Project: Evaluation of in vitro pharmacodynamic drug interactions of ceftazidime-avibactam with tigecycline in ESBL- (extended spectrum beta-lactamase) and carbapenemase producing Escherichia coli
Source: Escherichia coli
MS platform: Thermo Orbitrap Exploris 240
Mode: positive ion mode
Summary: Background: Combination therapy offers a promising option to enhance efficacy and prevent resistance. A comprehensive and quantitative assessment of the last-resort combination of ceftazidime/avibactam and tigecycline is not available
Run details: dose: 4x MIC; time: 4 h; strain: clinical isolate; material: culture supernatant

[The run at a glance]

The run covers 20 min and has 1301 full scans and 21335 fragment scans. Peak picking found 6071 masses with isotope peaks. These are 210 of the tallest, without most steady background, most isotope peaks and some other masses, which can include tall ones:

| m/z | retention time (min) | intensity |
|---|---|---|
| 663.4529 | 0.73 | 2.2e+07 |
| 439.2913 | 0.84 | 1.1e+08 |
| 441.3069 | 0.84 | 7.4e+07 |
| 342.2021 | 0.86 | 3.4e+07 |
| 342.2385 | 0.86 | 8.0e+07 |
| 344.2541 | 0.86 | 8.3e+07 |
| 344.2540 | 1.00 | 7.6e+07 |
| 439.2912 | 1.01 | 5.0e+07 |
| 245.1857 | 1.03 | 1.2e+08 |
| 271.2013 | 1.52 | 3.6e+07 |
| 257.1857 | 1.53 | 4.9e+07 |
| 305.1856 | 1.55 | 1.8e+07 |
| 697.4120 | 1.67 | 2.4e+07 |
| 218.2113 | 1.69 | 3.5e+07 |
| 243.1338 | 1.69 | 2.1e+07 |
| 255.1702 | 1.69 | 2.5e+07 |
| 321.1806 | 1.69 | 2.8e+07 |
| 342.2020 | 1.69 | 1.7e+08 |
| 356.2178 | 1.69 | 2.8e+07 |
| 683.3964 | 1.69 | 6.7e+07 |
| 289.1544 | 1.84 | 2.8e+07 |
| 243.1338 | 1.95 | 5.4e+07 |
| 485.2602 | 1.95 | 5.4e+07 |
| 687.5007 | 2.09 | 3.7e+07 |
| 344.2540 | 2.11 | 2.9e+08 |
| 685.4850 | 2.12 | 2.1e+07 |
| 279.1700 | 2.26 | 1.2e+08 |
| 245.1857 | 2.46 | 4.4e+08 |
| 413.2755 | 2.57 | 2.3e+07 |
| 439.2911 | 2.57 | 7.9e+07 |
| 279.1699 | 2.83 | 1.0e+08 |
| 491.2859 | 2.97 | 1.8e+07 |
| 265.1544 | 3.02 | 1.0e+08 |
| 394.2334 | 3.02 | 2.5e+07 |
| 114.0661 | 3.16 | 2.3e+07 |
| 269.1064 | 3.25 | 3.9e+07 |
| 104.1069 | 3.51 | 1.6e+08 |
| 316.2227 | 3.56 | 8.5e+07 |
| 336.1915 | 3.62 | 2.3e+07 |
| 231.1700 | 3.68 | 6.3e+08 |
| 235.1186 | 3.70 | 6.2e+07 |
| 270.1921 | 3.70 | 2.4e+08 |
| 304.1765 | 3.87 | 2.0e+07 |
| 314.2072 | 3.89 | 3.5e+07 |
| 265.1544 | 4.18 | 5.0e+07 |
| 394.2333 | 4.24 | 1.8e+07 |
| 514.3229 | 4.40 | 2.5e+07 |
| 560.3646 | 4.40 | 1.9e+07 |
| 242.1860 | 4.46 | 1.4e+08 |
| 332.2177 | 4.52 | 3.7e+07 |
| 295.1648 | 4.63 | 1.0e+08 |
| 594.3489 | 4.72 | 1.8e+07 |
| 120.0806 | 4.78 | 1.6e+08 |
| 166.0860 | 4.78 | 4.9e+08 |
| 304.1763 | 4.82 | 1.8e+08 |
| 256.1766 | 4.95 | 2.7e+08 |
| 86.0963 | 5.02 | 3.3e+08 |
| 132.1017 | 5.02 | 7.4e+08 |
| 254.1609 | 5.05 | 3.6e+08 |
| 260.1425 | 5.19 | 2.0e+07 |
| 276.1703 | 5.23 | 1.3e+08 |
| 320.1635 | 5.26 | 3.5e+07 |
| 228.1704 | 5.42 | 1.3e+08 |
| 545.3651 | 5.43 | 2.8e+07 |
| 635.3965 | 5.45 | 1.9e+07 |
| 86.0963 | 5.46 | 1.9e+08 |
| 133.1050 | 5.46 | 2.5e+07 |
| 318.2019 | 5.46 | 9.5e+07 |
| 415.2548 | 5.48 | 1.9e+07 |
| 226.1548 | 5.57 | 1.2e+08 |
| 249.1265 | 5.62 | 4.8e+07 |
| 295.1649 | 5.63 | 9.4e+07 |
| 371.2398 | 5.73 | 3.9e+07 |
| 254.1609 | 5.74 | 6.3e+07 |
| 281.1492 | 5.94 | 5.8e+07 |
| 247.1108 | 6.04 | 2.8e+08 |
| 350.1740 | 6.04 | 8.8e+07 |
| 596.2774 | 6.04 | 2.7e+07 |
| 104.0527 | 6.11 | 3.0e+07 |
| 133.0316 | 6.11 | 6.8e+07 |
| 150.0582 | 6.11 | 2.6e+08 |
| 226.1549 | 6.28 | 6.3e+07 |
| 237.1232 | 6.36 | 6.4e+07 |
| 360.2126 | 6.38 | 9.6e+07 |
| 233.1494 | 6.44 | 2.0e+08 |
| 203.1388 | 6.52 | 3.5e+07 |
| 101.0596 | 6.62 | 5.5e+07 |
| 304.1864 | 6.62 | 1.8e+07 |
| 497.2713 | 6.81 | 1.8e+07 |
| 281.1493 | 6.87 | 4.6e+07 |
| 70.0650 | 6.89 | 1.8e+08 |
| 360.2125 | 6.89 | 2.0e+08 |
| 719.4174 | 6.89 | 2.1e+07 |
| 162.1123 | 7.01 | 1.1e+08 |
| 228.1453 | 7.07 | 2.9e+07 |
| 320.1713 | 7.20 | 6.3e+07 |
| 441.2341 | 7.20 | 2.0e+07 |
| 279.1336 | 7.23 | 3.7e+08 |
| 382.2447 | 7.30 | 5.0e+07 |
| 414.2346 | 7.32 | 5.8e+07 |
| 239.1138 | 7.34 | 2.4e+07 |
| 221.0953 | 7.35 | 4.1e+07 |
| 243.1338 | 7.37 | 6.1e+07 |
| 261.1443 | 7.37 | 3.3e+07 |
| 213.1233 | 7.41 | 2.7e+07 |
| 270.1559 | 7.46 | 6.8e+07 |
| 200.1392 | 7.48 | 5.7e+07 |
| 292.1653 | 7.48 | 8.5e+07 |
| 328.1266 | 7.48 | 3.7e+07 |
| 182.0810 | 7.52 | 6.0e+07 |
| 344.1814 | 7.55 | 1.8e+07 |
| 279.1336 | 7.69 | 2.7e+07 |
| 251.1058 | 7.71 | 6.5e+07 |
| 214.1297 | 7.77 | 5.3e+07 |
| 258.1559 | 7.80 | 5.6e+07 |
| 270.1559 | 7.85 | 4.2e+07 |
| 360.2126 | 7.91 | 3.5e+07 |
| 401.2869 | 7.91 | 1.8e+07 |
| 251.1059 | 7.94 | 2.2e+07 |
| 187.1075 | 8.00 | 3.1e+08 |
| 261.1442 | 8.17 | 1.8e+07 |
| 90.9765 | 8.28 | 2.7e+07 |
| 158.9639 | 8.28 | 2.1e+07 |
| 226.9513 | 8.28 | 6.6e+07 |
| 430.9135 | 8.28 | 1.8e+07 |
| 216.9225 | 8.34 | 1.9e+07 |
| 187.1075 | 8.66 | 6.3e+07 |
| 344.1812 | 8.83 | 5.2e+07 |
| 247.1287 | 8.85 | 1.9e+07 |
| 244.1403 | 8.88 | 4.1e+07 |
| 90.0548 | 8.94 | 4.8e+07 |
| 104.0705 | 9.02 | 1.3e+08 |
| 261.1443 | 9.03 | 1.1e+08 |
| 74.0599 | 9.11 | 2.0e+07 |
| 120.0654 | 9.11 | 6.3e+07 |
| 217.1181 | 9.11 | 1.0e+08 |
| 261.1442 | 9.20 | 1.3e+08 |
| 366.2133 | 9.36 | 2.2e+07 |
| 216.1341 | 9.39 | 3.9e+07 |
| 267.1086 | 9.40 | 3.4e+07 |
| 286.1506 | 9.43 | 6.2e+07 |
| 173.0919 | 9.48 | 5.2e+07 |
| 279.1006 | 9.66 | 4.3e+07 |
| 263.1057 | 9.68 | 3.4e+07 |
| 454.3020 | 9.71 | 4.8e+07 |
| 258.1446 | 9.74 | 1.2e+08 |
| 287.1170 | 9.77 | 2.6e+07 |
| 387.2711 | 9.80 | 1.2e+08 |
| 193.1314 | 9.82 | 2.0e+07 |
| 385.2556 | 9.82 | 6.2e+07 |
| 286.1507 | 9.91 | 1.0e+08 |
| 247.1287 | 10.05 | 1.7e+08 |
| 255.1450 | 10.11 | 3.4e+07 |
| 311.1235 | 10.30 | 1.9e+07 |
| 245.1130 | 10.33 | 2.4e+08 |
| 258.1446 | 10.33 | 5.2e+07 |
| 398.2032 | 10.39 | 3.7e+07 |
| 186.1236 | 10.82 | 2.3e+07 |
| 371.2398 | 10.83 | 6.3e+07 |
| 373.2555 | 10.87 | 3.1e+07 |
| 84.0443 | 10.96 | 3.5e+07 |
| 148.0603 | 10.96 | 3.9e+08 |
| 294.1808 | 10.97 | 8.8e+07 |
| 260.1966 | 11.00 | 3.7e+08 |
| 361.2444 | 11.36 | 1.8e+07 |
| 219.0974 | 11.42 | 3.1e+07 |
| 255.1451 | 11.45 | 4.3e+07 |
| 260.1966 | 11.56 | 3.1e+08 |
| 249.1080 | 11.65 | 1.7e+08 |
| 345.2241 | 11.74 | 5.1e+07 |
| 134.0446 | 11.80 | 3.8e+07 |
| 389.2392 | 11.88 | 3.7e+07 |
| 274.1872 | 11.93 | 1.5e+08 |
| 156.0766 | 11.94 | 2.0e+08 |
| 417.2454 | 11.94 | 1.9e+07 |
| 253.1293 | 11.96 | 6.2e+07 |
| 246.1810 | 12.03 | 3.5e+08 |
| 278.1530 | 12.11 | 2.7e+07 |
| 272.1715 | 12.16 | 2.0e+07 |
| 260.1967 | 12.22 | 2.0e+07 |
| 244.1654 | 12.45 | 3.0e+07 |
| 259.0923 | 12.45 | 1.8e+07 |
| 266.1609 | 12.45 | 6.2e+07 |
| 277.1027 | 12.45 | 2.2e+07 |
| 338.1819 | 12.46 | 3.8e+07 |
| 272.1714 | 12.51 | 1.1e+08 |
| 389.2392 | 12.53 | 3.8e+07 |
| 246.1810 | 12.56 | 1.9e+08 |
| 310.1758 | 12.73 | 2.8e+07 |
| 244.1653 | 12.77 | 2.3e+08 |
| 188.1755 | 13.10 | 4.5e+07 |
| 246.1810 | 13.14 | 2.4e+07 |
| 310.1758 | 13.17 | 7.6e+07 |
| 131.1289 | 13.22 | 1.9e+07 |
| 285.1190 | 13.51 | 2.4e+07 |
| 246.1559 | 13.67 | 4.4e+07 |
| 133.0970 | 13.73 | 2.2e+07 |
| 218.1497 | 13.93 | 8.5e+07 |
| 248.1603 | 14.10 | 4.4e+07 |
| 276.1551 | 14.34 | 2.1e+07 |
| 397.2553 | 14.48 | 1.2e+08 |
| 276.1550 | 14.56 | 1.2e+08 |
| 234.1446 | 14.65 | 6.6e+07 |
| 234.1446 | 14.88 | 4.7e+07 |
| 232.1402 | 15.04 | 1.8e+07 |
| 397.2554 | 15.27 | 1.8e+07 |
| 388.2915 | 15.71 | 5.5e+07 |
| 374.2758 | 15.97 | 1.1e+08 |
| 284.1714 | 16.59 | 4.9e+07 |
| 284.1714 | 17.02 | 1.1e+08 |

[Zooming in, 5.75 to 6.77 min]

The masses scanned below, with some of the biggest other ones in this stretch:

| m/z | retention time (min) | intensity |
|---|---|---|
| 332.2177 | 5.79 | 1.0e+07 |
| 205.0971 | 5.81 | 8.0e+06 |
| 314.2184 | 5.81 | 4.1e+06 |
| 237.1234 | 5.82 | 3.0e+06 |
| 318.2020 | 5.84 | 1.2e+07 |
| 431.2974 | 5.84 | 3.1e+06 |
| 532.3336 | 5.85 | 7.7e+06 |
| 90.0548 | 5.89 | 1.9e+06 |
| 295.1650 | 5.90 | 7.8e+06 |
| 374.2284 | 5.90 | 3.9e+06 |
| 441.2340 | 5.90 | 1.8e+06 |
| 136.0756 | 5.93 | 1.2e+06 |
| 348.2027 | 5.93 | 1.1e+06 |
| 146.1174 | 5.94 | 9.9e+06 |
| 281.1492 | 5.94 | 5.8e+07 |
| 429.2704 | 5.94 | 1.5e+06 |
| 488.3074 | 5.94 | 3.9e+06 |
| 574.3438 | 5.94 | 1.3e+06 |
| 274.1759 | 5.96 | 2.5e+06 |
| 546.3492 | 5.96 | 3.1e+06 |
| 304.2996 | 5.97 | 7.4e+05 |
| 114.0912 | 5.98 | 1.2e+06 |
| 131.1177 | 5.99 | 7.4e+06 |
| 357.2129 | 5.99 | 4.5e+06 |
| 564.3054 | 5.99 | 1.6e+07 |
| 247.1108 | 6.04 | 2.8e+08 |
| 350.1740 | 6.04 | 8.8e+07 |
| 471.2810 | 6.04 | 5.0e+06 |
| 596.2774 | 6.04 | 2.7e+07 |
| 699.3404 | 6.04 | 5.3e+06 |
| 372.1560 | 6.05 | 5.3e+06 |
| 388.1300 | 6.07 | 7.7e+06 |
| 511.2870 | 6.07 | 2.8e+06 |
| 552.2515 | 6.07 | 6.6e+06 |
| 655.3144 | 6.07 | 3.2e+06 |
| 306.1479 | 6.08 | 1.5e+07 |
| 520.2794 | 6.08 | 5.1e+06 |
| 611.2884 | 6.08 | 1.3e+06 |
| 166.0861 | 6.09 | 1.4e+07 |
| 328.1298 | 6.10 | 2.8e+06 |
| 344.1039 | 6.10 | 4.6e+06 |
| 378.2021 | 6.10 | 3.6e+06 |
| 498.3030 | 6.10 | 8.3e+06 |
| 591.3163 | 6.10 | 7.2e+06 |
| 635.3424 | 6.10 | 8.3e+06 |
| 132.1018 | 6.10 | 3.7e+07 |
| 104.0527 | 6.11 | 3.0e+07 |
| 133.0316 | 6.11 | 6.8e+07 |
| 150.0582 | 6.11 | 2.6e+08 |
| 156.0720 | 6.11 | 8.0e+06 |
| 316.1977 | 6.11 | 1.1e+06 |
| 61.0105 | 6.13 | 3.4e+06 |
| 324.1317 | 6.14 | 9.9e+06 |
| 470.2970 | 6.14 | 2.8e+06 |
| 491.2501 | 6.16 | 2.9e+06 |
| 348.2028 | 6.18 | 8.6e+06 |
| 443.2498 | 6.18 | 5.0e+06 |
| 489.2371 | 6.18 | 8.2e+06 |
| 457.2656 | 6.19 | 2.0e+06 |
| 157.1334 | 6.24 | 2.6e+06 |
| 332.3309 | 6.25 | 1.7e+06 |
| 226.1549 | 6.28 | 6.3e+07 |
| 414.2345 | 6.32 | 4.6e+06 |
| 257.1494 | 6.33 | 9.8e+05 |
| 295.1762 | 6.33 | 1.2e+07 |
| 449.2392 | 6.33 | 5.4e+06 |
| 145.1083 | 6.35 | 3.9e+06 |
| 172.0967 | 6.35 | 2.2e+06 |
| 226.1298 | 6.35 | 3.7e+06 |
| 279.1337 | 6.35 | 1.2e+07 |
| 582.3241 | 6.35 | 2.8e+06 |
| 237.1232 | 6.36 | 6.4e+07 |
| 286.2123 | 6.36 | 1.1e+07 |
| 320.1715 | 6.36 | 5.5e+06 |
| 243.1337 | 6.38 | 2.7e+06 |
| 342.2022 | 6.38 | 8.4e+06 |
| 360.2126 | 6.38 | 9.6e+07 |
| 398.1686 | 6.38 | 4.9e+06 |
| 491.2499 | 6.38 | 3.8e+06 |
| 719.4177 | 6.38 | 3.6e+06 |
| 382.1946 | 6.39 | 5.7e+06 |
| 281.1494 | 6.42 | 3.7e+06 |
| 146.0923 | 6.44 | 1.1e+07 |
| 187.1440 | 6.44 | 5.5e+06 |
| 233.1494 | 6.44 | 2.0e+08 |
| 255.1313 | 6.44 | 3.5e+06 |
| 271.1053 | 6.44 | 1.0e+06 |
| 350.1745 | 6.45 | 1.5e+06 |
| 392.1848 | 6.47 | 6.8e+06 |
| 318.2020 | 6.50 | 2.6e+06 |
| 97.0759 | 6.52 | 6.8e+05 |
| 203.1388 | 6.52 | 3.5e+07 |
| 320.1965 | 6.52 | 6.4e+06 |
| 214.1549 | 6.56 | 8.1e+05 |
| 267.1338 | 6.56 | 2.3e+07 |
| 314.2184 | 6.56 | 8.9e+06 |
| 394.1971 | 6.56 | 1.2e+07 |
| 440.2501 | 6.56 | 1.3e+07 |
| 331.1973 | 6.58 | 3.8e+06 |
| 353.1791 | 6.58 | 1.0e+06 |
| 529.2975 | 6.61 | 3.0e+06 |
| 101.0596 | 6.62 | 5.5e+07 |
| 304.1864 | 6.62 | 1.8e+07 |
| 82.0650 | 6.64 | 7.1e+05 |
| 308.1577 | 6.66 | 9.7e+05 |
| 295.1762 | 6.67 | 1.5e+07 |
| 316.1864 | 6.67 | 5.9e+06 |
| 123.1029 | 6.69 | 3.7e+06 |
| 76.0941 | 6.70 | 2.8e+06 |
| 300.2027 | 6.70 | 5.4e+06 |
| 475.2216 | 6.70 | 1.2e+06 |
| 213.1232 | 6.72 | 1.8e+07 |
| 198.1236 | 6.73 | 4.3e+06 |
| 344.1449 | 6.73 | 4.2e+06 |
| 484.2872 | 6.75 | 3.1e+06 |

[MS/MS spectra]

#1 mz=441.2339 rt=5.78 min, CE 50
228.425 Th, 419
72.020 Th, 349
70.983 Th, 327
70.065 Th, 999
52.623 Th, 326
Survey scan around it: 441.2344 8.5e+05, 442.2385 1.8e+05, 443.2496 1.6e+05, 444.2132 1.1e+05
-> Ion C20H33N4O7+, likely [M+H]+ of C20H32N4O7; structure open. This scan alone may not settle the call.
Annotated peaks:
- 70.065 C4H8N+

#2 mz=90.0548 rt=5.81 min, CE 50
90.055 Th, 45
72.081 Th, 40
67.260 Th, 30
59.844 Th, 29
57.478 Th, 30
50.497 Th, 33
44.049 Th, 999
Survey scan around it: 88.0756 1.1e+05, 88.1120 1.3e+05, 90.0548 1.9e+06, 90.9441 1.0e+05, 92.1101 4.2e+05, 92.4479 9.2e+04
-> Ion formula C3H8NO2+; adduct and structure open. Possibly formed in the source.
Annotated peaks:
- 44.049 C2H6N+ (loss of CH2O2)
- 90.055 C3H8NO2+ precursor

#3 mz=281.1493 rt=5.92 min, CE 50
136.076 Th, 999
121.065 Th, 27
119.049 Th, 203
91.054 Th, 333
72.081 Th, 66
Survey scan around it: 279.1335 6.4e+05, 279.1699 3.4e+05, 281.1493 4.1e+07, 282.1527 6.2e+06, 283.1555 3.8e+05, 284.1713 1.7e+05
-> Neutral formula C14H20N2O4 ([M+H]+); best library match Tyrosyl-Valine, SMILES CC(C)C(NC(=O)C(N)Cc1ccc(O)cc1)C(=O)O. A positional isomer or stereoisomer could give the same spectrum.
Annotated peaks:
- 72.081 C4H10N+ valine immonium
- 91.054 C7H7+ benzyl/tropylium
- 119.049 C8H7O+
- 121.065 C8H9O+
- 136.076 C8H10NO+ tyrosine immonium

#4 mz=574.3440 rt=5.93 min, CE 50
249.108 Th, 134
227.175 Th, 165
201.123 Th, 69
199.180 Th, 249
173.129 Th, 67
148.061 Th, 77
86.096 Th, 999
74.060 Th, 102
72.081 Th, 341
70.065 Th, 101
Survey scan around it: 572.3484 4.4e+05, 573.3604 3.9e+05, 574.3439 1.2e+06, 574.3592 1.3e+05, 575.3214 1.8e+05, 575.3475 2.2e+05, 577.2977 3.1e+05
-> Ion C26H48N5O9+, likely [M+H]+ of C26H47N5O9; structure open.
Annotated peaks:
- 70.065 C4H8N+
- 72.081 C4H10N+
- 74.060 C3H8NO+
- 86.096 C5H12N+
- 148.061 C5H10NO4+
- 173.129 C8H17N2O2+
- 199.180 C11H23N2O+
- 201.123 C9H17N2O3+
- 227.175 C12H23N2O2+
- 249.108 C9H17N2O6+

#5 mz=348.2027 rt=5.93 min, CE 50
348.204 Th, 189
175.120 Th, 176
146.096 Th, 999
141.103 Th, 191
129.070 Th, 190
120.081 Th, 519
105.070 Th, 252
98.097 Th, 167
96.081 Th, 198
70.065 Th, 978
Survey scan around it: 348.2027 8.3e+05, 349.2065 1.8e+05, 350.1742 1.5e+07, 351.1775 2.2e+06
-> Ion formula C17H26N5O3+; adduct and structure open. Class: Carboxylic acids and derivatives.
Annotated peaks:
- 70.065 C4H8N+
- 96.081 C6H10N+
- 98.097 C6H12N+
- 105.070 C8H9+
- 120.081 C8H10N+
- 129.070 C10H9+
- 141.103 C7H13N2O+
- 146.096 C10H12N+
- 175.120 C6H15N4O2+
- 348.204 C17H26N5O3+ precursor

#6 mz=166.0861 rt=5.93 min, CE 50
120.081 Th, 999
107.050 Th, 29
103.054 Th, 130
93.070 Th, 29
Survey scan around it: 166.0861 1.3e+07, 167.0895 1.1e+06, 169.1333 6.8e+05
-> Putatively Phenylalanine (C9H11NO2, [M+H]+): c1ccccc1CC(N)C(=O)O.
Annotated peaks:
- 93.070 C7H9+ (loss of C2H3NO2)
- 103.054 C8H7+ (loss of CH5NO2)
- 107.050 C7H7O+ (loss of C2H5NO)
- 120.081 C8H10N+ (loss of CH2O2)

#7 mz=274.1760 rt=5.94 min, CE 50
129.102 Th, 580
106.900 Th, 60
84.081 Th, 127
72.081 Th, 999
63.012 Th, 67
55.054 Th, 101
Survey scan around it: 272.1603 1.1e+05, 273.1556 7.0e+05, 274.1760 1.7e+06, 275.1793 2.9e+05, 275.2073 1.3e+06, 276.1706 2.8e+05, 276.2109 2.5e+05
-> Ion C12H24N3O4+, likely [M+H]+ of C12H23N3O4; structure open.
Annotated peaks:
- 55.054 C4H7+
- 72.081 C4H10N+
- 84.081 C5H10N+
- 129.102 C6H13N2O+

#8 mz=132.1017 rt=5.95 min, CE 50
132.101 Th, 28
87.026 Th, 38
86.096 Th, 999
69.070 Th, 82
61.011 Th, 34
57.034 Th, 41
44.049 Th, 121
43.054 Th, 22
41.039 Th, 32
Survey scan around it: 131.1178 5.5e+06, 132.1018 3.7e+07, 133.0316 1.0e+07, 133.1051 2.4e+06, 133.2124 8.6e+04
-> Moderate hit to Leucine, OC(=O)C(N)CC(C)C; C6H13NO2 as [M+H]+. The formula is firmer than the structure. Alternative with the same formula: Norleucine (CCCCC(N)C(=O)O).
Annotated peaks:
- 41.039 C3H5+ (loss of C3H9NO2)
- 43.054 C3H7+ (loss of C3H7NO2)
- 44.049 C2H6N+ (loss of C4H8O2)
- 69.070 C5H9+ (loss of CH5NO2)
- 86.096 C5H12N+ (loss of CH2O2)
- 132.101 C6H14NO2+ precursor

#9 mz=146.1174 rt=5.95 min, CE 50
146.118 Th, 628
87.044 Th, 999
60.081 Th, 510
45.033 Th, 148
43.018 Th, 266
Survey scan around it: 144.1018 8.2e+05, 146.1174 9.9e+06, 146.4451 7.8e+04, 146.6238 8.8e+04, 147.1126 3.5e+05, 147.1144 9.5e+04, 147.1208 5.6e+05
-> Ion formula C7H16NO2+; adduct and structure open.
Annotated peaks:
- 43.018 C2H3O+
- 45.033 C2H5O+
- 60.081 C3H10N+ (loss of C4H6O2)
- 87.044 C4H7O2+ (loss of C3H9N)
- 146.118 C7H16NO2+ precursor

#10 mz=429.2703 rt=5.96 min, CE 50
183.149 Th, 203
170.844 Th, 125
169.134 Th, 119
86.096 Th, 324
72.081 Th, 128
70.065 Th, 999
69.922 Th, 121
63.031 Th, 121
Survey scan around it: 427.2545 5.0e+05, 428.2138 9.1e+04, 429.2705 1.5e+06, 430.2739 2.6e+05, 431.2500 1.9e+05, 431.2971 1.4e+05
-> Ion C20H37N4O6+, likely [M+H]+ of C20H36N4O6; structure open. Class: Polypeptides.
Annotated peaks:
- 70.065 C4H8N+
- 72.081 C4H10N+
- 86.096 C5H12N+
- 169.134 C9H17N2O+
- 183.149 C10H19N2O+
Structure candidates for C20H36N4O6 [M+H]+, most likely first:
- CCC(C)C(NC(=O)C1CCCN1C(=O)C(N)C(C)C)C(=O)NC(C(=O)O)C(C)O (in silico), p=0.08
- CC(C)CC(NC(=O)C1CCCN1C(=O)C(N)C(C)C)C(=O)NC(C(=O)O)C(C)O (in silico), p=0.04
- other, p=0.88

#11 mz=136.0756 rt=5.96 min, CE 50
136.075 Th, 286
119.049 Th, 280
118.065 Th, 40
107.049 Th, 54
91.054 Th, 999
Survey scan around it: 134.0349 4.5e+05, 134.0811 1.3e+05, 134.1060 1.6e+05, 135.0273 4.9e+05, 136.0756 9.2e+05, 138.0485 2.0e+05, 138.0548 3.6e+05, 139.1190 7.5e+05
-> Comes out with scan 3, which has this ion among its fragments, so it may be a piece formed before the scan. Without that clue: Ion formula C8H10NO+; adduct and structure open. Possibly formed in the source.
Annotated peaks:
- 91.054 C7H7+ (loss of CH3NO)
- 107.049 C7H7O+ (loss of CH3N)
- 118.065 C8H8N+ (loss of H2O)
- 119.049 C8H7O+ (loss of NH3)
- 136.075 C8H10NO+ precursor

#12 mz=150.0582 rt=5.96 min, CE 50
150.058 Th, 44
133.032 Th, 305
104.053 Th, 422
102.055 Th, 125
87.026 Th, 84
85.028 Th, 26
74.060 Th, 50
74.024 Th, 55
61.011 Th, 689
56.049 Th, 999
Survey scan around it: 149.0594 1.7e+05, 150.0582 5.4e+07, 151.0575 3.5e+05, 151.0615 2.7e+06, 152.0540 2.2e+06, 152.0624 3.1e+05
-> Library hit: Methionine; C5H11NO2S; [M+H]+; CSCCC(N)C(=O)O. A positional isomer or stereoisomer could give the same spectrum.
Annotated peaks:
- 56.049 C3H6N+ (loss of C2H6O2S)
- 61.011 C2H5S+ (loss of C3H7NO2)
- 74.024 C2H4NO2+ (loss of C3H8S)
- 74.060 C3H8NO+ (loss of C2H4OS)
- 85.028 C4H5O2+
- 87.026 C4H7S+ (loss of CH5NO2)
- 102.055 C4H8NO2+ (loss of CH4S)
- 104.053 C4H10NS+ (loss of CH2O2)
- 133.032 C5H9O2S+ (loss of NH3)
- 150.058 C5H12NO2S+ precursor

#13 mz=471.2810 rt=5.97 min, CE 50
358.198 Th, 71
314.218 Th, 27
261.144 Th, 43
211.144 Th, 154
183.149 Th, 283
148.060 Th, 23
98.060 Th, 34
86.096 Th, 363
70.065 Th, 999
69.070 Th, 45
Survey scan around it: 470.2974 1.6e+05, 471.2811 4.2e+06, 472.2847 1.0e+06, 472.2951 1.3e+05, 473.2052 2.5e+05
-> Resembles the [M+H]+ spectrum of diprotin A (CCC(C)C(N)C(=O)N1CCCC1C(=O)NC(C(=O)O)C(C)CC, m/z 342.2387); the precursor differs by +C5H7NO3. So [M+H]+ of C22H38N4O7. The link is tentative.
Annotated peaks:
- 69.070 C5H9+
- 70.065 C4H8N+
- 86.096 C5H12N+
- 98.060 C5H8NO+
- 183.149 C10H19N2O+
- 211.144 C11H19N2O2+
- 261.144 C11H21N2O5+
- 358.198 C16H28N3O6+

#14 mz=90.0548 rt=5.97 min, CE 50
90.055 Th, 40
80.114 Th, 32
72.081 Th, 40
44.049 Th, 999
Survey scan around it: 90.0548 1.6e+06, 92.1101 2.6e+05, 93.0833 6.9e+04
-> Ion formula C3H8NO2+; adduct and structure open. Possibly formed in the source.
Annotated peaks:
- 44.049 C2H6N+ (loss of CH2O2)
- 90.055 C3H8NO2+ precursor

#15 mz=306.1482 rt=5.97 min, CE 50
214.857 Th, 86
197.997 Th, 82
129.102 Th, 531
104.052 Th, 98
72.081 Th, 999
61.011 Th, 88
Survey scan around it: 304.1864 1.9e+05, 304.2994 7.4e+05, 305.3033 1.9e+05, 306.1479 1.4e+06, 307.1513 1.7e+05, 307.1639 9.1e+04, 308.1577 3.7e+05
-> Ion C12H24N3O4S+, likely [M+H]+ of C12H23N3O4S; structure open.
Annotated peaks:
- 61.011 C2H5S+
- 72.081 C4H10N+
- 104.052 C4H10NS+
- 129.102 C6H13N2O+

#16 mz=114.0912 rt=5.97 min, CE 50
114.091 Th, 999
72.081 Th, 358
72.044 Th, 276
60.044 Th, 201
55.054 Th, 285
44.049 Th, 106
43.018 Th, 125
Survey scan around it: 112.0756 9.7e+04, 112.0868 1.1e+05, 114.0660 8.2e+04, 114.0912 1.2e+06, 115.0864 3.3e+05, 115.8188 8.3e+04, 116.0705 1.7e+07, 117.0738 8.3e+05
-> Ion formula C6H12NO+; adduct and structure open.
Annotated peaks:
- 43.018 C2H3O+ (loss of C4H9N)
- 44.049 C2H6N+ (loss of C4H6O)
- 55.054 C4H7+ (loss of C2H5NO)
- 60.044 C2H6NO+ (loss of C4H6)
- 72.044 C3H6NO+ (loss of C3H6)
- 72.081 C4H10N+ (loss of C2H2O)
- 114.091 C6H12NO+ precursor

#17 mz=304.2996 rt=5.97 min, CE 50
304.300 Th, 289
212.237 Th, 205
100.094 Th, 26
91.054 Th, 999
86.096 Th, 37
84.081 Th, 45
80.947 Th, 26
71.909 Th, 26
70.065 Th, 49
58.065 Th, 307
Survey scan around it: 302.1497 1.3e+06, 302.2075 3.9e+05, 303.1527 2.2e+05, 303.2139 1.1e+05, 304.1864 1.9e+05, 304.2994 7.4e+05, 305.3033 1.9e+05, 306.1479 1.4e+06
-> Ion formula C21H38N+; adduct and structure open. Class: Benzene and substituted derivatives.
Annotated peaks:
- 58.065 C3H8N+
- 70.065 C4H8N+
- 84.081 C5H10N+
- 91.054 C7H7+
- 212.237 C14H30N+ (loss of C7H8)
- 304.300 C21H38N+ precursor

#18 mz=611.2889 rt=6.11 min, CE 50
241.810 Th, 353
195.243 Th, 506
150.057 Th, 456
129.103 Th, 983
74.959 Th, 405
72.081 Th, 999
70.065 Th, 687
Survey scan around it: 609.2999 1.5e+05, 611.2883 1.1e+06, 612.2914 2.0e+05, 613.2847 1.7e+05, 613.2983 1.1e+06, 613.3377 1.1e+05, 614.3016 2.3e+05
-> Appears at about the same time as scan 15, and together they fit one molecule, C12H23N3O4S, as [M+H]+ there and [2M+H]+ here. So this ion is probably C24H47N6O8S2+.
Annotated peaks:
- 70.065 C4H8N+
- 72.081 C4H10N+
- 129.103 C6H13N2O+
- 150.057 C5H12NO2S+

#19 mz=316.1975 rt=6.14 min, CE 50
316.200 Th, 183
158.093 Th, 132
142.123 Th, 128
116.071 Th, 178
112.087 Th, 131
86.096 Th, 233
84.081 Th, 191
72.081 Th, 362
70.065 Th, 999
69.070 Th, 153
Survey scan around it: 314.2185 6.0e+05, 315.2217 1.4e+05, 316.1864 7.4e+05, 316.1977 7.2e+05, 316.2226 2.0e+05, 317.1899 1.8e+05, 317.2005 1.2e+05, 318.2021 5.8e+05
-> Ion C13H26N5O4+, likely [M+H]+ of C13H25N5O4; structure open.
Annotated peaks:
- 69.070 C5H9+
- 70.065 C4H8N+
- 72.081 C4H10N+
- 84.081 C5H10N+
- 86.096 C5H12N+
- 112.087 C5H10N3+
- 116.071 C5H10NO2+
- 142.123 C8H16NO+
- 158.093 C6H12N3O2+
- 316.200 C13H26N5O4+ precursor

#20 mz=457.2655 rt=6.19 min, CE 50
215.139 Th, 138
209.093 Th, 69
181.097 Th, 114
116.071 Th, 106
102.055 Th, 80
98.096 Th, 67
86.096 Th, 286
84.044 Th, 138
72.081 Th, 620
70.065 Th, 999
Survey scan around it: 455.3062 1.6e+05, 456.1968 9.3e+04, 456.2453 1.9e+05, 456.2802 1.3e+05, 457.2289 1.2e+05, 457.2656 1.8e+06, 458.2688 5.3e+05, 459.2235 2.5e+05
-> Ion formula C21H37N4O7+; adduct and structure open.
Annotated peaks:
- 70.065 C4H8N+
- 72.081 C4H10N+
- 84.044 C4H6NO+
- 86.096 C5H12N+
- 98.096 C6H12N+
- 102.055 C4H8NO2+
- 116.071 C5H10NO2+
- 181.097 C9H13N2O2+
- 209.093 C10H13N2O3+
- 215.139 C10H19N2O3+

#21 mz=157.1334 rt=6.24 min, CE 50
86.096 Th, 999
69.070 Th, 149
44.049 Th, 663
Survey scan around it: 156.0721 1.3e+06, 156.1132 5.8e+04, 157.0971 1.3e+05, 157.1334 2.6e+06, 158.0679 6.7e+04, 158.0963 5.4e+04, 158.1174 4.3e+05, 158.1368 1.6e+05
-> Ion C8H17N2O+, likely [M+H]+ of C8H16N2O; structure open.
Annotated peaks:
- 44.049 C2H6N+
- 69.070 C5H9+ (loss of C3H8N2O)
- 86.096 C5H12N+ (loss of C3H5NO)
Structure candidates for C8H16N2O [M+H]+, most likely first:
- 2-amino-N-cyclopentylpropanamide, CC(N)C(=O)NC1CCCC1, p=0.06
- 2-amino-1-piperidin-1-ylpropan-1-one, CC(N)C(=O)N1CCCCC1, p=0.04
- other, p=0.90

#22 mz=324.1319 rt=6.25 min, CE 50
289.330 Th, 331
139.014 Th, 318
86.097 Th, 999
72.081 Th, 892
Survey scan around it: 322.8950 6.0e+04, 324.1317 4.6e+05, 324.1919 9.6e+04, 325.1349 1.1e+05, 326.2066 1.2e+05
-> Ion formula C13H23KN3O4+; adduct and structure open. Another ion of the same compound would help confirm this.
Annotated peaks:
- 72.081 C4H10N+
- 86.097 C5H12N+
- 139.014 C5H3N2O3+

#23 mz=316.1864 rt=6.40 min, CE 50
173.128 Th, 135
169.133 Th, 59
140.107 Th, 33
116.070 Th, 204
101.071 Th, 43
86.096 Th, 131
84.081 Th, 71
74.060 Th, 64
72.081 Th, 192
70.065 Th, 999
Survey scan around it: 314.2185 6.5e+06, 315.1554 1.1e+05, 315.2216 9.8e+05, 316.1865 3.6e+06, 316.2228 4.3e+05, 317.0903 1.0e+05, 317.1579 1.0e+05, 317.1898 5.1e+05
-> Ion C14H26N3O5+, likely [M+H]+ of C14H25N3O5; structure open.
Annotated peaks:
- 70.065 C4H8N+
- 72.081 C4H10N+
- 74.060 C3H8NO+
- 84.081 C5H10N+
- 86.096 C5H12N+
- 101.071 C4H9N2O+
- 116.070 C5H10NO2+
- 169.133 C9H17N2O+
- 173.128 C8H17N2O2+
Structure candidates for C14H25N3O5 [M+H]+, most likely first:
- Thr-Val-Pro, CC(C)C(NC(=O)C(N)C(C)O)C(=O)N1CCCC1C(=O)O, p=0.20
- other, p=0.80

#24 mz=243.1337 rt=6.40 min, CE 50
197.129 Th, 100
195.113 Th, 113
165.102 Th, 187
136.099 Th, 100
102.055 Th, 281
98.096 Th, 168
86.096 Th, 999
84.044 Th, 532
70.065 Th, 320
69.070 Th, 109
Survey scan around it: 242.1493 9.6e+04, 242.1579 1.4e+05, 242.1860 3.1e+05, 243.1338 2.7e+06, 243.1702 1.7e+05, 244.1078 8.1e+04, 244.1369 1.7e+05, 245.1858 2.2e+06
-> Ion C11H19N2O4+, likely [M+H]+ of C11H18N2O4; structure open.
Annotated peaks:
- 69.070 C5H9+
- 70.065 C4H8N+
- 84.044 C4H6NO+
- 86.096 C5H12N+
- 98.096 C6H12N+
- 102.055 C4H8NO2+
- 136.099 C8H12N2+•
- 165.102 C9H13N2O+ (loss of C2H6O3)
- 195.113 C10H15N2O2+ (loss of CH4O2)
- 197.129 C10H17N2O2+ (loss of CH2O2)

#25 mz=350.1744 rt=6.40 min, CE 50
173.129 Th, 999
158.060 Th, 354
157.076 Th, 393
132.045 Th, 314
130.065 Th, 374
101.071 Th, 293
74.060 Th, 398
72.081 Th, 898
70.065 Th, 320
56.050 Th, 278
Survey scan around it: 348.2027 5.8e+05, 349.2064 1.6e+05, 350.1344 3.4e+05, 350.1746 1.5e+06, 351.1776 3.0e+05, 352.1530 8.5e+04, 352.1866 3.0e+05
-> Ion C14H28N3O5S+, likely [M+H]+ of C14H27N3O5S; structure open.
Annotated peaks:
- 56.050 C3H6N+
- 70.065 C4H8N+
- 72.081 C4H10N+
- 74.060 C3H8NO+
- 101.071 C4H9N2O+
- 130.065 C9H8N+
- 132.045 C8H6NO+
- 157.076 C10H9N2+
- 158.060 C10H8NO+
- 173.129 C8H17N2O2+
Structure candidates for C14H27N3O5S [M+H]+, most likely first:
- Thr-Val-Met, CSCCC(NC(=O)C(NC(=O)C(N)C(C)O)C(C)C)C(=O)O, p=0.49
- Val-Thr-Met, CSCCC(NC(=O)C(NC(=O)C(N)C(C)C)C(C)O)C(=O)O, p=0.03
- other, p=0.48

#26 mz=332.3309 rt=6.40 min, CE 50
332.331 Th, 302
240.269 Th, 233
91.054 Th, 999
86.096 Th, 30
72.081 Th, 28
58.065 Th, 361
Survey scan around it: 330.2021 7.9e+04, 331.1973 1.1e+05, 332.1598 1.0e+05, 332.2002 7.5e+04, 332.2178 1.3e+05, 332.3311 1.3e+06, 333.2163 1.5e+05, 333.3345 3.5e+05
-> Ion formula C23H42N+; adduct and structure open. Class: Benzene and substituted derivatives.
Annotated peaks:
- 58.065 C3H8N+
- 91.054 C7H7+
- 240.269 C16H34N+ (loss of C7H8)
- 332.331 C23H42N+ precursor

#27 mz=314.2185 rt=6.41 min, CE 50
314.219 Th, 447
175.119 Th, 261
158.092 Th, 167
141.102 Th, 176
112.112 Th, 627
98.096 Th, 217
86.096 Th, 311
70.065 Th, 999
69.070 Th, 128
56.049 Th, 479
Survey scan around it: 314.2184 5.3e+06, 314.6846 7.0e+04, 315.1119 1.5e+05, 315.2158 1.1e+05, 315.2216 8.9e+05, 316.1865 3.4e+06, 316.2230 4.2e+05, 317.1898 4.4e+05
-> Ion C14H28N5O3+, likely [M+H]+ of C14H27N5O3; structure open.
Annotated peaks:
- 56.049 C3H6N+
- 69.070 C5H9+
- 70.065 C4H8N+
- 86.096 C5H12N+
- 98.096 C6H12N+
- 112.112 C7H14N+
- 141.102 C7H13N2O+
- 158.092 C6H12N3O2+
- 175.119 C6H15N4O2+
- 314.219 C14H28N5O3+ precursor

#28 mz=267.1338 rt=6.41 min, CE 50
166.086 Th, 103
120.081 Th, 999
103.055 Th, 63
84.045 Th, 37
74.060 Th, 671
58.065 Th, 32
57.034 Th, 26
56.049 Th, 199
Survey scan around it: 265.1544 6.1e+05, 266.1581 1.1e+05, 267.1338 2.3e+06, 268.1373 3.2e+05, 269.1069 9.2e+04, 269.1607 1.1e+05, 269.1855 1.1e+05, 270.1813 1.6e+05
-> C13H18N2O4, [M+H]+: H-Thr-Phe-OH or an isomer (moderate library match). CC(O)C(N)C(=O)NC(Cc1ccccc1)C(=O)O.
Annotated peaks:
- 56.049 C3H6N+
- 57.034 C3H5O+
- 58.065 C3H8N+
- 74.060 C3H8NO+
- 84.045 C4H6NO+
- 120.081 C8H10N+
- 166.086 C9H12NO2+

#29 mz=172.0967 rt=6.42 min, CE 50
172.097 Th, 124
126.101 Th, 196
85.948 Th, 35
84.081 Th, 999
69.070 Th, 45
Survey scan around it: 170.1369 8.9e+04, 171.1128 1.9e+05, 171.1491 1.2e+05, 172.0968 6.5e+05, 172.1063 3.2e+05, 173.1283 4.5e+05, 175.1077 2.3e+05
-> Ion C8H14NO3+, likely [M+H]+ of C8H13NO3; structure open.
Annotated peaks:
- 69.070 C5H9+
- 84.081 C5H10N+ (loss of C3H4O3)
- 172.097 C8H14NO3+ precursor

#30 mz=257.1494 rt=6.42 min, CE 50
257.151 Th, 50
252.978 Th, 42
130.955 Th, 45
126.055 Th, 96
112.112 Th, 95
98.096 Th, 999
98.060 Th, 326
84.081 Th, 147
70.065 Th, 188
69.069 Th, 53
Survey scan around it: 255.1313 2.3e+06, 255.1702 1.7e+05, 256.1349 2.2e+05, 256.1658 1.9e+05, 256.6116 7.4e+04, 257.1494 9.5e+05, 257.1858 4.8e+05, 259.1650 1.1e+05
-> Ion C12H21N2O4+, likely [M+H]+ of C12H20N2O4; structure open.
Annotated peaks:
- 69.069 C5H9+
- 70.065 C4H8N+
- 84.081 C5H10N+
- 98.060 C5H8NO+
- 98.096 C6H12N+
- 112.112 C7H14N+
- 126.055 C6H8NO2+
- 257.151 C12H21N2O4+ precursor
Structure candidates for C12H20N2O4 [M+H]+, most likely first:
- CCC(C)C(NC(=O)CN1CCCC1=O)C(=O)O, p=0.10
- CC(C)CC(NC(=O)C1CCCN1C=O)C(=O)O (in silico), p=0.06
- CCC(C)C(NC(=O)C1CCCN1C=O)C(=O)O (in silico), p=0.05
- CC(C)CC(NC(=O)CN1CCCC1=O)C(=O)O, p=0.03
- other, p=0.76

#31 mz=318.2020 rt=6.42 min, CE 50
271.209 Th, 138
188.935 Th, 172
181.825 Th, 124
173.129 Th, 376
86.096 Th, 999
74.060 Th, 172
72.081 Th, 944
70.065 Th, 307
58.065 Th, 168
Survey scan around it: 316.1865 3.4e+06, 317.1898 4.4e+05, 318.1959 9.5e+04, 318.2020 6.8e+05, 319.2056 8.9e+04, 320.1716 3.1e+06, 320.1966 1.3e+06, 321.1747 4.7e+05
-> Ion C14H28N3O5+, likely [M+H]+ of C14H27N3O5; structure open.
Annotated peaks:
- 58.065 C3H8N+
- 70.065 C4H8N+
- 72.081 C4H10N+
- 74.060 C3H8NO+
- 86.096 C5H12N+
- 173.129 C8H17N2O2+
Structure candidates for C14H27N3O5 [M+H]+, most likely first:
- Leu-Ser-Val, CC(C)CC(N)C(=O)NC(CO)C(=O)NC(C(=O)O)C(C)C, p=0.12
- Ser-Leu-Val, CC(C)CC(NC(=O)C(N)CO)C(=O)NC(C(=O)O)C(C)C, p=0.04
- other, p=0.84

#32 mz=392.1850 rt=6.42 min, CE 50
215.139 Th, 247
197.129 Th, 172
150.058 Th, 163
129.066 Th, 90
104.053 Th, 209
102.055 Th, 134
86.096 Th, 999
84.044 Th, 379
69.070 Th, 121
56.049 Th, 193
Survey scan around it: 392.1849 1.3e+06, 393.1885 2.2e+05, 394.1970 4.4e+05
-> Ion C16H30N3O6S+, likely [M+H]+ of C16H29N3O6S; structure open.
Annotated peaks:
- 56.049 C3H6N+
- 69.070 C5H9+
- 84.044 C4H6NO+
- 86.096 C5H12N+
- 102.055 C4H8NO2+
- 104.053 C4H10NS+
- 129.066 C5H9N2O2+
- 150.058 C5H12NO2S+
- 197.129 C10H17N2O2+
- 215.139 C10H19N2O3+
Structure candidates for C16H29N3O6S [M+H]+, most likely first:
- Glu-Ile-Met, CCC(C)C(NC(=O)C(N)CCC(=O)O)C(=O)NC(CCSC)C(=O)O, p=0.46
- Glu-Leu-Met, CSCCC(NC(=O)C(CC(C)C)NC(=O)C(N)CCC(=O)O)C(=O)O, p=0.07
- other, p=0.47

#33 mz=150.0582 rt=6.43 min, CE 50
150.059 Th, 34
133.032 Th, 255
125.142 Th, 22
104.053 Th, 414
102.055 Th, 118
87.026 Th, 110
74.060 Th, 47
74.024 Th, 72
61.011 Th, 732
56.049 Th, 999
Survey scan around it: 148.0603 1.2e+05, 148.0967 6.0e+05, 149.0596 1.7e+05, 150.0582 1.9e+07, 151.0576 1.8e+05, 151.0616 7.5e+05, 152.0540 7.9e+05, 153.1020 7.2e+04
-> C5H11NO2S, seen as [M+H]+. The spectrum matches Methionine, CSCCC(N)C(=O)O (MSI level 2). A positional isomer or stereoisomer could give the same spectrum.
Annotated peaks:
- 56.049 C3H6N+ (loss of C2H6O2S)
- 61.011 C2H5S+ (loss of C3H7NO2)
- 74.024 C2H4NO2+ (loss of C3H8S)
- 74.060 C3H8NO+ (loss of C2H4OS)
- 87.026 C4H7S+ (loss of CH5NO2)
- 102.055 C4H8NO2+ (loss of CH4S)
- 104.053 C4H10NS+ (loss of CH2O2)
- 133.032 C5H9O2S+ (loss of NH3)
- 150.059 C5H12NO2S+ precursor

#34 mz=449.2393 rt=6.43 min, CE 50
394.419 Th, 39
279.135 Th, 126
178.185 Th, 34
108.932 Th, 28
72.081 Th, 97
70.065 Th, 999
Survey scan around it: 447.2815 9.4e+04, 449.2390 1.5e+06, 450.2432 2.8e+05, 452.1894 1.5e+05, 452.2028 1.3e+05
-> Ion C22H33N4O6+, likely [M+H]+ of C22H32N4O6; structure open.
Annotated peaks:
- 70.065 C4H8N+
- 72.081 C4H10N+
- 279.135 C14H19N2O4+
Structure candidates for C22H32N4O6 [M+H]+, most likely first:
- CC(N)C(=O)NC(C(=O)N1CCCC1C(=O)NC(Cc1ccc(O)cc1)C(=O)O)C(C)C (in silico), p=0.10
- other, p=0.90

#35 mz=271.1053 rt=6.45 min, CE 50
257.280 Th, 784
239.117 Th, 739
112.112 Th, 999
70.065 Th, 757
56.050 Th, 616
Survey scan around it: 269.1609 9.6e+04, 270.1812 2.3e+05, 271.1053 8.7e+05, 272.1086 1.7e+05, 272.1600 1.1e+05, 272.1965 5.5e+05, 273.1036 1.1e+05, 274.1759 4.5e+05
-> Ion C10H20KN2O4+, likely [M+K]+ of C10H20N2O4; structure open. Class: Carboxylic acids and derivatives. Another ion of the same compound would help confirm this.
Annotated peaks:
- 56.050 C3H6N+
- 70.065 C4H8N+
- 112.112 C7H14N+

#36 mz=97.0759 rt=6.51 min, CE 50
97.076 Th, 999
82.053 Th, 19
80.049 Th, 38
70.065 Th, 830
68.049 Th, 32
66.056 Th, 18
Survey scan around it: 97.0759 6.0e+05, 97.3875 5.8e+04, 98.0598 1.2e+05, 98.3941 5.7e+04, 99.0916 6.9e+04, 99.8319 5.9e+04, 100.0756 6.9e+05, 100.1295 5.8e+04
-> Ion C5H9N2+, likely [M+H]+ of C5H8N2; structure open.
Annotated peaks:
- 70.065 C4H8N+ (loss of HCN)
- 80.049 C5H6N+ (loss of NH3)
- 97.076 C5H9N2+ precursor

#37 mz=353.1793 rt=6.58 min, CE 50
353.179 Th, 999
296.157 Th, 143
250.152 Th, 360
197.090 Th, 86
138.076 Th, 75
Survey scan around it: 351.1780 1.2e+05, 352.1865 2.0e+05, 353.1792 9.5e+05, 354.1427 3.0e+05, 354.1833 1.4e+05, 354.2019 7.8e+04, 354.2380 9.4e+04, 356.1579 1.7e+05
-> Ion C14H26N4NaO5+, likely [M+Na]+ of C14H26N4O5; structure open.
Annotated peaks:
- 138.076 C4H12NO4+
- 197.090 C7H14N2NaO3+
- 250.152 C11H21N3NaO2+
- 296.157 C12H23N3NaO4+ (loss of C2H3NO)
- 353.179 C14H26N4NaO5+ precursor
Structure candidates for C14H26N4O5 [M+Na]+, most likely first:
- CC(C)C(N)C(=O)NCC(=O)NC(C(=O)NCC(=O)O)C(C)C (in silico), p=0.13
- CC(C)C(NC(=O)CN)C(=O)NC(C(=O)NCC(=O)O)C(C)C (in silico), p=0.05
- other, p=0.82

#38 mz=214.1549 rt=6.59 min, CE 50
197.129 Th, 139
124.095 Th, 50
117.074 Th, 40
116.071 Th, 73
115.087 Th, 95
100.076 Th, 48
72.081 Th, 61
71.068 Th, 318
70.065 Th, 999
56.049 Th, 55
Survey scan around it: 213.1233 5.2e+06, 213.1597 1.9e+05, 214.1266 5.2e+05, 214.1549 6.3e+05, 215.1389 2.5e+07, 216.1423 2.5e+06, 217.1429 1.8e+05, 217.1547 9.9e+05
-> Ion formula C10H20N3O2+; adduct and structure open.
Annotated peaks:
- 56.049 C3H6N+
- 70.065 C4H8N+
- 72.081 C4H10N+
- 100.076 C5H10NO+
- 115.087 C5H11N2O+ (loss of C5H9NO)
- 116.071 C5H10NO2+ (loss of C5H10N2)
- 197.129 C10H17N2O2+ (loss of NH3)

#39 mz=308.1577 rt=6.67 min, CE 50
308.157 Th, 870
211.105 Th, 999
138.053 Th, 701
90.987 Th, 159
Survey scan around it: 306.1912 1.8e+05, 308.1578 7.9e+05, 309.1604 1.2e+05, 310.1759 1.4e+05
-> Ion formula C13H23N3NaO4+; adduct and structure open. Class: Carboxylic acids and derivatives.
Annotated peaks:
- 138.053 C5H9NNaO2+
- 211.105 C8H16N2NaO3+ (loss of C5H7NO)
- 308.157 C13H23N3NaO4+ precursor
Structure candidates for C13H23N3O4 [M+Na]+, most likely first:
- CC(C)CC(N)C(=O)NCC(=O)N1CCCC1C(=O)O, p=0.27
- CCN(CC)C(=O)C(C)NC(=O)N1CCCC1C(=O)O, p=0.09
- Val-Ala-Pro, CC(NC(=O)C(N)C(C)C)C(=O)N1CCCC1C(=O)O, p=0.05
- Gly-Leu-Pro, CC(C)CC(NC(=O)CN)C(=O)N1CCCC1C(=O)O, p=0.05
- other, p=0.54

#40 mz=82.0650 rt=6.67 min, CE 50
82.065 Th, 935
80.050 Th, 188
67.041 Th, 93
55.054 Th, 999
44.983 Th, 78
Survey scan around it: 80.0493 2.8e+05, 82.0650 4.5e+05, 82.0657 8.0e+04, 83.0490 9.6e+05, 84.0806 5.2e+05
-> Ion formula C5H8N+; adduct and structure open. Class: Organonitrogen compounds. Possibly formed in the source.
Annotated peaks:
- 55.054 C4H7+ (loss of HCN)
- 82.065 C5H8N+ precursor

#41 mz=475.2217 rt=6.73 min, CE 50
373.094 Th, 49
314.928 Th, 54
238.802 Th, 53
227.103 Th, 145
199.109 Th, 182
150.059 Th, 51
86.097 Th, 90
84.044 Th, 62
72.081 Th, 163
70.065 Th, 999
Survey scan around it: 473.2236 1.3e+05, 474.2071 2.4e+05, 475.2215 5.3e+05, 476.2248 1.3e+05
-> Ion C20H35N4O7S+, likely [M+H]+ of C20H34N4O7S; structure open.
Annotated peaks:
- 70.065 C4H8N+
- 72.081 C4H10N+
- 84.044 C4H6NO+
- 86.097 C5H12N+
- 150.059 C5H12NO2S+
- 227.103 C10H15N2O4+
Structure candidates for C20H34N4O7S [M+H]+, most likely first:
- CSCCC(NC(=O)C(NC(=O)C(CCC(=O)O)NC(=O)C1CCCN1)C(C)C)C(=O)O (in silico), p=0.21
- other, p=0.79

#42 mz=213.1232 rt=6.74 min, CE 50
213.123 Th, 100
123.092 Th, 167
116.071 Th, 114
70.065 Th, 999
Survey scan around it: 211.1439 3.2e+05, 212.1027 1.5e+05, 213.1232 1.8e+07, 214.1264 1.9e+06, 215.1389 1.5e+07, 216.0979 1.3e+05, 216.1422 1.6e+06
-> [M+H]+ of C10H16N2O3; a weak lead is Pro-Pro, O=C(O)C1CCCN1C(=O)C1CCCN1 or something close to it. Class: Carboxylic acids and derivatives.
Annotated peaks:
- 70.065 C4H8N+
- 116.071 C5H10NO2+ (loss of C5H7NO)
- 123.092 C7H11N2+ (loss of C3H6O3)
- 213.123 C10H17N2O3+ precursor

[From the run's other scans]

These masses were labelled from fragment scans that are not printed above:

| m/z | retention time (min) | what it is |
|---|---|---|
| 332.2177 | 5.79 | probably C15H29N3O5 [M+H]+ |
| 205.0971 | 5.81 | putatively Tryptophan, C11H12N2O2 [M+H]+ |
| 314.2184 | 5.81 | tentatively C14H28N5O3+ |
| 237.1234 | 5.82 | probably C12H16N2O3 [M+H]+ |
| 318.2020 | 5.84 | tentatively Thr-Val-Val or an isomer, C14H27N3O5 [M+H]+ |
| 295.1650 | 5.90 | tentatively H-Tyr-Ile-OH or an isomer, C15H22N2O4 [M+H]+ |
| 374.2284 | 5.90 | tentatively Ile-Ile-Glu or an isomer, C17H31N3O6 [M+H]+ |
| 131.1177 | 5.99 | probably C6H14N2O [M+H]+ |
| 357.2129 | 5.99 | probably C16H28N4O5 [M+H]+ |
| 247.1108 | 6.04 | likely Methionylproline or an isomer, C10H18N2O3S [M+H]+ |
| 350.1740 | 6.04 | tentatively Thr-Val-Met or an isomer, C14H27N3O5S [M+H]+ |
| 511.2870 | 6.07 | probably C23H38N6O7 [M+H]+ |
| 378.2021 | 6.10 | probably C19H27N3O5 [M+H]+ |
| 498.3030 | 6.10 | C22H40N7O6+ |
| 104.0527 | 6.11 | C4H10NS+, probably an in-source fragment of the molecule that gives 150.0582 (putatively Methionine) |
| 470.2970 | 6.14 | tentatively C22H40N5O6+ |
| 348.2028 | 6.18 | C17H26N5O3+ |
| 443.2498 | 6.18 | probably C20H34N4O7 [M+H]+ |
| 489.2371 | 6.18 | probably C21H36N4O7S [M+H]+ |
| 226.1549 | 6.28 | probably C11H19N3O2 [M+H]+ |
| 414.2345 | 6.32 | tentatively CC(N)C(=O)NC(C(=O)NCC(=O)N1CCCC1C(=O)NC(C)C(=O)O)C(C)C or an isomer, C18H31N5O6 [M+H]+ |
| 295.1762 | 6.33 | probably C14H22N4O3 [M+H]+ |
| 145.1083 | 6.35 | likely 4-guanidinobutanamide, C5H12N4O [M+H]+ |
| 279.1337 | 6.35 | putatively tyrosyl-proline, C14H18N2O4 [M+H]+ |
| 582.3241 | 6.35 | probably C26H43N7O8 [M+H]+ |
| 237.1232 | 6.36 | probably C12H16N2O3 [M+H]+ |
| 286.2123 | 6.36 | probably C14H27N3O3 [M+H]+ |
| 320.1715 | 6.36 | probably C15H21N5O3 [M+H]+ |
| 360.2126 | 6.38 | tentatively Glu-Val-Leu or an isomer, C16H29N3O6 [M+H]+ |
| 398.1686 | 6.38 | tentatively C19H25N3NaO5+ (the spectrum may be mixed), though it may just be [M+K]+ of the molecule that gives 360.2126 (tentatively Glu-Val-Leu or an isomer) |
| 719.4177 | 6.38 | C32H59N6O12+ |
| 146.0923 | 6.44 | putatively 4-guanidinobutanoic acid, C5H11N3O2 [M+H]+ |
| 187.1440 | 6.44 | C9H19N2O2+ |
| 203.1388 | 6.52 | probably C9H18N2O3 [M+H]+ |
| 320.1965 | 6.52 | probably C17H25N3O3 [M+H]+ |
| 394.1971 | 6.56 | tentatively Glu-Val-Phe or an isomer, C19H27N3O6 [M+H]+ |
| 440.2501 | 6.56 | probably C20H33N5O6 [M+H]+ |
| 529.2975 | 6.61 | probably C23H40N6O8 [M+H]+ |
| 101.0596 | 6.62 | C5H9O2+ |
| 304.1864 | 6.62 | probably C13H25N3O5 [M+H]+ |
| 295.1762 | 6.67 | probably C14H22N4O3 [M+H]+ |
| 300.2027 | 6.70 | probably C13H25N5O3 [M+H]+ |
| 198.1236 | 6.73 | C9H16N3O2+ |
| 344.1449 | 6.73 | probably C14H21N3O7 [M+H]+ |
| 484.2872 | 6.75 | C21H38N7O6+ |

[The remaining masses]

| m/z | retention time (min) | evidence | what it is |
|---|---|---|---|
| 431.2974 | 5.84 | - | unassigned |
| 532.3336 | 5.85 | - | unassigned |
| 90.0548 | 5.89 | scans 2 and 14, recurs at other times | C3H8NO2+ (perhaps background, or a peak's tail) |
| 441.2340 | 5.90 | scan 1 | probably C20H32N4O7 [M+H]+ |
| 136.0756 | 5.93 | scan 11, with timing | C8H10NO+, probably an in-source fragment of the molecule that gives 281.1492 (putatively Tyrosyl-Valine) |
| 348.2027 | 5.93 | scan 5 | C17H26N5O3+ |
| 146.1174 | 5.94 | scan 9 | C7H16NO2+ |
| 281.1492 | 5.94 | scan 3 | putatively Tyrosyl-Valine, C14H20N2O4 [M+H]+ |
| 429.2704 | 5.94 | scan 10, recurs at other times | probably C20H36N4O6 [M+H]+ (perhaps background, or a peak's tail) |
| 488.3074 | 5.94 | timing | probably [M+NH4]+ of the molecule that gives 471.2810 (C22H38N4O7) |
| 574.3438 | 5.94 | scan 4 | probably C26H47N5O9 [M+H]+ |
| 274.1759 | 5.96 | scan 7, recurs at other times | probably C12H23N3O4 [M+H]+ (perhaps background, or a peak's tail) |
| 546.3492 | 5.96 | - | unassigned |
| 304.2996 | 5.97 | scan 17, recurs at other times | C21H38N+ (perhaps background, or a peak's tail) |
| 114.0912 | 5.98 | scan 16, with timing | probably [M+H-NH3]+ of the molecule that gives 131.1177 (C6H14N2O) |
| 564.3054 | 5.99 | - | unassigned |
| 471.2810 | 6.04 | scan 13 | probably C22H38N4O7 [M+H]+ |
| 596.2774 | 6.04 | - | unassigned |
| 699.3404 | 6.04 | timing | probably [2M+H]+ of the molecule that gives 350.1740 (tentatively Thr-Val-Met or an isomer) |
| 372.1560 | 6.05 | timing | probably [M+Na]+ of the molecule that gives 350.1740 (tentatively Thr-Val-Met or an isomer) |
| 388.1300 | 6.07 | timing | probably [M+K]+ of the molecule that gives 350.1740 (tentatively Thr-Val-Met or an isomer) |
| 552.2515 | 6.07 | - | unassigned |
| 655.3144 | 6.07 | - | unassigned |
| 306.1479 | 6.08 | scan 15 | probably C12H23N3O4S [M+H]+ |
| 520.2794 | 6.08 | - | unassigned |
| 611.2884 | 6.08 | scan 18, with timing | probably [2M+H]+ of the molecule that gives 306.1479 (C12H23N3O4S) |
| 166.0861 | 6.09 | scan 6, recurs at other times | putatively Phenylalanine, C9H11NO2 [M+H]+ (perhaps background, or a peak's tail) |
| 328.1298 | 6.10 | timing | probably [M+Na]+ of the molecule that gives 306.1479 (C12H23N3O4S) |
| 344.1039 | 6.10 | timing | probably [M+K]+ of the molecule that gives 306.1479 (C12H23N3O4S) |
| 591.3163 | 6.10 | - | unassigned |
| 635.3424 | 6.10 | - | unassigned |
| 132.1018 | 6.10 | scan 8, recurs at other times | tentatively Leucine or an isomer, C6H13NO2 [M+H]+ (perhaps background, or a peak's tail) |
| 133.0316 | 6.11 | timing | probably [M+H-NH3]+ of the molecule that gives 150.0582 (putatively Methionine) |
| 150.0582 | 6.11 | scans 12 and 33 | putatively Methionine, C5H11NO2S [M+H]+ |
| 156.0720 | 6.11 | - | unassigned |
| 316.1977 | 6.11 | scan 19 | probably C13H25N5O4 [M+H]+ |
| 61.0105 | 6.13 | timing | probably an in-source fragment of the molecule that gives 150.0582 (putatively Methionine) |
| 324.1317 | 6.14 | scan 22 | probably C13H23KN3O4+ |
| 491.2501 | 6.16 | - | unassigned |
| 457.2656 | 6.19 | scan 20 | C21H37N4O7+ |
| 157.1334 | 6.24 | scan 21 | probably C8H16N2O [M+H]+ |
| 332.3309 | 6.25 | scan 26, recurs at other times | C23H42N+ (perhaps background, or a peak's tail) |
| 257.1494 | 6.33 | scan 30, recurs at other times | probably C12H20N2O4 [M+H]+ (perhaps background, or a peak's tail) |
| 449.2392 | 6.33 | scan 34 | probably C22H32N4O6 [M+H]+ |
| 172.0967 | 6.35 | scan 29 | probably C8H13NO3 [M+H]+ |
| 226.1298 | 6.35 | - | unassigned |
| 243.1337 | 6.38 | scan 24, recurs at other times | probably C11H18N2O4 [M+H]+ (perhaps background, or a peak's tail) |
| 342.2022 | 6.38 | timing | probably [M+H-H2O]+ of the molecule that gives 360.2126 (tentatively Glu-Val-Leu or an isomer) |
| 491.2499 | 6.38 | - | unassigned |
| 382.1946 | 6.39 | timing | probably [M+Na]+ of the molecule that gives 360.2126 (tentatively Glu-Val-Leu or an isomer) |
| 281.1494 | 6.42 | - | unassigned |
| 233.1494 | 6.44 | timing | probably [M+H]+ of the molecule that gives 271.1053 (C10H20N2O4) |
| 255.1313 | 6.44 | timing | probably [M+Na]+ of the molecule that gives 271.1053 (C10H20N2O4) |
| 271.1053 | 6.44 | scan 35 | probably C10H20N2O4 [M+K]+ |
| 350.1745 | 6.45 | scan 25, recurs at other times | probably C14H27N3O5S [M+H]+ (perhaps background, or a peak's tail) |
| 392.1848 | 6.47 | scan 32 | probably C16H29N3O6S [M+H]+ |
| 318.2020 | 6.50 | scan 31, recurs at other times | probably C14H27N3O5 [M+H]+ (perhaps background, or a peak's tail) |
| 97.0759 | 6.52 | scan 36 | probably C5H8N2 [M+H]+ |
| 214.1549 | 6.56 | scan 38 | C10H20N3O2+ |
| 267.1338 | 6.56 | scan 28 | tentatively H-Thr-Phe-OH or an isomer, C13H18N2O4 [M+H]+ |
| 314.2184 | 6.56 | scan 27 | probably C14H27N5O3 [M+H]+ |
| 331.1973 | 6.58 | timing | probably [M+H]+ of the molecule that gives 353.1791 (C14H26N4O5) |
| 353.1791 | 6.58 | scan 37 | probably C14H26N4O5 [M+Na]+ |
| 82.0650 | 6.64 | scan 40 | C5H8N+ |
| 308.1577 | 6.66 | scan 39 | C13H23N3NaO4+ |
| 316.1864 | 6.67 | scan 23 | probably C14H25N3O5 [M+H]+ |
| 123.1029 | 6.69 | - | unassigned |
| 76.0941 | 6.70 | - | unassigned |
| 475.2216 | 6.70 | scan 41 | probably C20H34N4O7S [M+H]+ |
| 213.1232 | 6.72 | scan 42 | tentatively Pro-Pro or an isomer, C10H16N2O3 [M+H]+ |

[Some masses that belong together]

- At 5.94 min, 2 masses probably come from one molecule, putatively Tyrosyl-Valine (C14H20N2O4): 281.1492 [M+H]+ and 136.0756 fragment.
- At 5.99 min, 2 masses probably come from one molecule, C6H14N2O: 131.1177 [M+H]+ and 114.0912 [M+H-NH3]+.
- At 6.04 min, 4 masses probably come from one molecule, tentatively Thr-Val-Met or an isomer (C14H27N3O5S): 350.1740 [M+H]+, 372.1560 [M+Na]+, 388.1300 [M+K]+ and 699.3404 [2M+H]+.
- At 6.04 min, 2 masses probably come from one molecule, C22H38N4O7: 471.2810 [M+H]+ and 488.3074 [M+NH4]+.
- At 6.08 min, 4 masses probably come from one molecule, C12H23N3O4S: 306.1479 [M+H]+, 328.1298 [M+Na]+, 344.1039 [M+K]+ and 611.2884 [2M+H]+.
- At 6.11 min, 4 masses probably come from one molecule, putatively Methionine (C5H11NO2S): 150.0582 [M+H]+, 133.0316 [M+H-NH3]+, 61.0105 fragment and 104.0527 fragment.
- At 6.38 min, 3 masses probably come from one molecule, tentatively Glu-Val-Leu or an isomer (C16H29N3O6): 360.2126 [M+H]+, 382.1946 [M+Na]+ and 342.2022 [M+H-H2O]+.
- At 6.44 min, 3 masses probably come from one molecule, C10H20N2O4: 271.1053 [M+K]+, 233.1494 [M+H]+ and 255.1313 [M+Na]+.
- At 6.58 min, 2 masses probably come from one molecule, C14H26N4O5: 353.1791 [M+Na]+ and 331.1973 [M+H]+.